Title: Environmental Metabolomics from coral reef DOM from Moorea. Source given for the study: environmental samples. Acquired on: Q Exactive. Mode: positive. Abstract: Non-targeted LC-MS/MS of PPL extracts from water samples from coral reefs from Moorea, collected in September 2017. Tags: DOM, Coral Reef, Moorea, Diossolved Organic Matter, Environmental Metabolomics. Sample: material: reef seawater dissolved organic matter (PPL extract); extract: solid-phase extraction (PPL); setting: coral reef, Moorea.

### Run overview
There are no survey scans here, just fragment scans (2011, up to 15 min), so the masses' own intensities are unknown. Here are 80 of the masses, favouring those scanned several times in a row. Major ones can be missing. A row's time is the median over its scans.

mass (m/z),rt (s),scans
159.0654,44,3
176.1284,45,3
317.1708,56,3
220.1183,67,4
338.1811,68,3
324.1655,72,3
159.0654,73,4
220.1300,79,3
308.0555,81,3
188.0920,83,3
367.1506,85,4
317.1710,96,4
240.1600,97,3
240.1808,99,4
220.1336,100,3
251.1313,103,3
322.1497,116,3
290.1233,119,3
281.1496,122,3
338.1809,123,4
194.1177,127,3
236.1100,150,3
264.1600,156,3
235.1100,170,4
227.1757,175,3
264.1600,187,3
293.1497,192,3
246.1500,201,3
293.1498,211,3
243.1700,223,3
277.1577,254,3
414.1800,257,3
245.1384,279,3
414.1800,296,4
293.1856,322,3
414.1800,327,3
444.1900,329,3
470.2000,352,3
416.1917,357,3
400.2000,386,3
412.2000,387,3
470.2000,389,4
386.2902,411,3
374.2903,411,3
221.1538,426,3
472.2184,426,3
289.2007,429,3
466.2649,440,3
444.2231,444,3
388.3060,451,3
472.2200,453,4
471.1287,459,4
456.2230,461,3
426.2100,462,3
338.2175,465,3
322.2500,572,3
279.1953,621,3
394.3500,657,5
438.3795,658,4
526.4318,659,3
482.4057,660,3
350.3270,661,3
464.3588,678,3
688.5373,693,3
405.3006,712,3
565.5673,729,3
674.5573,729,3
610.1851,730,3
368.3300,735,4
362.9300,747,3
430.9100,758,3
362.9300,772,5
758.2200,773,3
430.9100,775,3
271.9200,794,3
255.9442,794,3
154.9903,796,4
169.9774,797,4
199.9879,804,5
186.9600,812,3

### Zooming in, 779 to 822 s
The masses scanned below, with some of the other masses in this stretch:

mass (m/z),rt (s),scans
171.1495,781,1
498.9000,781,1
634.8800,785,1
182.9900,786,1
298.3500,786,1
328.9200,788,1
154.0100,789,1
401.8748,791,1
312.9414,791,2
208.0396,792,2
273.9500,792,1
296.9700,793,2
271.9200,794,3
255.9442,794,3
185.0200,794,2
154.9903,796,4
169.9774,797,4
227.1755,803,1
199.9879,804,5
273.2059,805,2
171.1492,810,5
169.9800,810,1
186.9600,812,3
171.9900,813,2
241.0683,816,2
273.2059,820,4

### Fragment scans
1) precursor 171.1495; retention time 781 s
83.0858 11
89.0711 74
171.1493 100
C9H19N2O+; most likely C9H18N2O as [M+H]+. No structure assigned. Estimated probability 0.94.
Annotated peaks: m/z 83.0858 C6H11+ (C3H8N2O lost) | m/z 89.0711 C3H9N2O+ (C6H10 lost) | m/z 171.1493 precursor

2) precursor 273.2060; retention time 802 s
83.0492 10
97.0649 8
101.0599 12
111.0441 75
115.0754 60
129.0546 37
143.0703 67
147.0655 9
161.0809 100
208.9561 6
C15H29O4+; most likely C15H28O4 as [M+H]+. No structure assigned. Estimated probability 0.99. Class: Fatty Acyls.
Annotated peaks: m/z 83.0492 C5H7O+ | m/z 97.0649 C6H9O+ | m/z 101.0599 C5H9O2+ | m/z 111.0441 C6H7O2+ | m/z 115.0754 C6H11O2+ | m/z 129.0546 C6H9O3+ | m/z 143.0703 C7H11O3+ | m/z 147.0655 C6H11O4+ | m/z 161.0809 C7H13O4+

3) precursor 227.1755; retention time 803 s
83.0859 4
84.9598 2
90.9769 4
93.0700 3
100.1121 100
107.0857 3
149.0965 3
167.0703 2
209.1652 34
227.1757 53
Composition C12H23N2O2+; not identified further. Estimated probability 1.00.
Annotated peaks: m/z 83.0859 C6H11+ | m/z 100.1121 C6H14N+ | m/z 209.1652 C12H21N2O+ (H2O lost) | m/z 227.1757 precursor

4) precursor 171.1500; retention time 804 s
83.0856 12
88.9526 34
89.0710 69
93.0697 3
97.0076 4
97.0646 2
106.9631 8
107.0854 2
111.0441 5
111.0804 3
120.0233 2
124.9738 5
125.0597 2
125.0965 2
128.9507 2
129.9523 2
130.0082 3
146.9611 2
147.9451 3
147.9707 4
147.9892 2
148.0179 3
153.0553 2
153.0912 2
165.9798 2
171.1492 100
C9H19N2O+; most likely C9H18N2O as [M+H]+. No structure assigned. Estimated probability 0.95.
Annotated peaks: m/z 83.0856 C6H11+ (C3H8N2O lost) | m/z 89.0710 C3H9N2O+ (C6H10 lost) | m/z 93.0697 C7H9+ | m/z 111.0804 C7H11O+ (C2H8N2 lost) | m/z 171.1492 precursor

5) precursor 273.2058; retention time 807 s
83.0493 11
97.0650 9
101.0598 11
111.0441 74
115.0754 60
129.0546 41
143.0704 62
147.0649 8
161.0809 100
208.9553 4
C15H29O4+; most likely C15H28O4 as [M+H]+. No structure assigned. Estimated probability 0.99.
Annotated peaks: m/z 83.0493 C5H7O+ | m/z 97.0650 C6H9O+ | m/z 101.0598 C5H9O2+ | m/z 111.0441 C6H7O2+ | m/z 115.0754 C6H11O2+ | m/z 129.0546 C6H9O3+ | m/z 143.0704 C7H11O3+ | m/z 147.0649 C6H11O4+ | m/z 161.0809 C7H13O4+

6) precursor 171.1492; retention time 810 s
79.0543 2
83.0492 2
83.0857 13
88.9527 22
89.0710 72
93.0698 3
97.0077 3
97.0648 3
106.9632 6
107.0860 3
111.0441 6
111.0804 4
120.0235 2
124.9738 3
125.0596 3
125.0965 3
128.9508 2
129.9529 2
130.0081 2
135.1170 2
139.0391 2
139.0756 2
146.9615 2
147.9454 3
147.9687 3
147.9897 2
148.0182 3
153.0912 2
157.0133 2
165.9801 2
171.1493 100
C9H19N2O+; most likely C9H18N2O as [M+H]+. No structure assigned. Estimated probability 0.96.
Annotated peaks: m/z 83.0857 C6H11+ (C3H8N2O lost) | m/z 89.0710 C3H9N2O+ (C6H10 lost) | m/z 93.0698 C7H9+ | m/z 107.0860 C8H11+ | m/z 111.0804 C7H11O+ (C2H8N2 lost) | m/z 171.1493 precursor

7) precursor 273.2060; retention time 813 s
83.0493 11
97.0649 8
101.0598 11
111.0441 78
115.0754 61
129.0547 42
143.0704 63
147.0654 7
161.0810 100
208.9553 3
C15H29O4+; most likely C15H28O4 as [M+H]+. No structure assigned. Estimated probability 0.99.
Annotated peaks: m/z 83.0493 C5H7O+ | m/z 97.0649 C6H9O+ | m/z 101.0598 C5H9O2+ | m/z 111.0441 C6H7O2+ | m/z 115.0754 C6H11O2+ | m/z 129.0547 C6H9O3+ | m/z 143.0704 C7H11O3+ | m/z 147.0654 C6H11O4+ | m/z 161.0810 C7H13O4+

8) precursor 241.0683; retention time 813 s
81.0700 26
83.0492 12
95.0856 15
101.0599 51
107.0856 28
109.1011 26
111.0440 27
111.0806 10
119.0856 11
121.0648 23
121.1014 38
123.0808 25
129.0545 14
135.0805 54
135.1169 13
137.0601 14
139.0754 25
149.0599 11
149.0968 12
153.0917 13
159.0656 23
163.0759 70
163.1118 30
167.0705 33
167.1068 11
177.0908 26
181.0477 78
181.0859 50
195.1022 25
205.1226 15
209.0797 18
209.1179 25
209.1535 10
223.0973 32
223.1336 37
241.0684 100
C9H14NaO6+; most likely C9H14O6 as [M+Na]+. No structure assigned. Estimated probability 0.99.
Candidates for C9H14O6 [M+Na]+, with the chance of each: triacetin, CC(=O)OCC(COC(C)=O)OC(C)=O, p=0.16 | none of these, p=0.84
Annotated peaks: m/z 81.0700 C6H9+ | m/z 83.0492 C5H7O+ | m/z 95.0856 C7H11+ | m/z 101.0599 C5H9O2+ | m/z 111.0440 C6H7O2+ | m/z 111.0806 C7H11O+ | m/z 121.0648 C8H9O+ | m/z 123.0808 C8H11O+ | m/z 129.0545 C6H9O3+ | m/z 137.0601 C8H9O2+ | m/z 139.0754 C8H11O2+ | m/z 149.0599 C9H9O2+ | m/z 159.0656 C7H11O4+ (C2H3NaO2 lost) | m/z 167.0705 C9H11O3+ | m/z 181.0477 C7H10NaO4+ (C2H4O2 lost) | m/z 241.0684 precursor

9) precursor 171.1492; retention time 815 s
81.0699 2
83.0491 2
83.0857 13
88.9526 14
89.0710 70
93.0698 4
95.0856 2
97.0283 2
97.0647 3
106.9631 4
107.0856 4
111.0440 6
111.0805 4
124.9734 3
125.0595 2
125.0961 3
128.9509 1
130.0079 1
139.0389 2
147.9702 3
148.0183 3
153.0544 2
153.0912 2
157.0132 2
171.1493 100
C9H19N2O+; most likely C9H18N2O as [M+H]+. No structure assigned. Estimated probability 0.96.
Annotated peaks: m/z 83.0857 C6H11+ (C3H8N2O lost) | m/z 89.0710 C3H9N2O+ (C6H10 lost) | m/z 93.0698 C7H9+ | m/z 97.0647 C6H9O+ (C3H10N2 lost) | m/z 107.0856 C8H11+ | m/z 111.0805 C7H11O+ (C2H8N2 lost) | m/z 125.0961 C8H13O+ (CH6N2 lost) | m/z 171.1493 precursor

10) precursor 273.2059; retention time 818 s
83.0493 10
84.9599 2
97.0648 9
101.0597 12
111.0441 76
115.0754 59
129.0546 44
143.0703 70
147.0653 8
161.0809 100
C15H29O4+; most likely C15H28O4 as [M+H]+. No structure assigned. Estimated probability 0.99. Class: Fatty Acyls.
Annotated peaks: m/z 83.0493 C5H7O+ | m/z 97.0648 C6H9O+ | m/z 101.0597 C5H9O2+ | m/z 111.0441 C6H7O2+ | m/z 115.0754 C6H11O2+ | m/z 129.0546 C6H9O3+ | m/z 143.0703 C7H11O3+ | m/z 147.0653 C6H11O4+ | m/z 161.0809 C7H13O4+

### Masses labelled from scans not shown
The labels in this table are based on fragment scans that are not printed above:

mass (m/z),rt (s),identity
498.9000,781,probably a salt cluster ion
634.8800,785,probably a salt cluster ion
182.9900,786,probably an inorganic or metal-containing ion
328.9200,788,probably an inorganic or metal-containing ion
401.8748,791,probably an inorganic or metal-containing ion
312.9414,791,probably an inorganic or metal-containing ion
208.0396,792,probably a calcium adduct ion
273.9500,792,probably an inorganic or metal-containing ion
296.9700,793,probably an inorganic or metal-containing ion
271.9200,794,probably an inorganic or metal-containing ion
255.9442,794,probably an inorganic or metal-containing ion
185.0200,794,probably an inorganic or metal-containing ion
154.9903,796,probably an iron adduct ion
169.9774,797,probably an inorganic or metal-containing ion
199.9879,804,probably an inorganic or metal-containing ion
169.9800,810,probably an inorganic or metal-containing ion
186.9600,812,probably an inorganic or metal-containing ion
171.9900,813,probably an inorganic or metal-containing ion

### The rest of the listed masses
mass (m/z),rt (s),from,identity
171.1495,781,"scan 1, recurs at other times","probably C9H18N2O [M+H]+ (perhaps background, or a peak's tail)"
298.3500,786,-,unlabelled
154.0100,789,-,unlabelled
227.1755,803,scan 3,C12H23N2O2+
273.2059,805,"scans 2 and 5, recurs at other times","probably C15H28O4 [M+H]+ (perhaps background, or a peak's tail)"
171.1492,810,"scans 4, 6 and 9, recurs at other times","probably C9H18N2O [M+H]+ (perhaps background, or a peak's tail)"
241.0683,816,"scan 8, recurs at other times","probably C9H14O6 [M+Na]+ (perhaps background, or a peak's tail)"
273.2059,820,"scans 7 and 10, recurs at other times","probably C15H28O4 [M+H]+ (perhaps background, or a peak's tail)"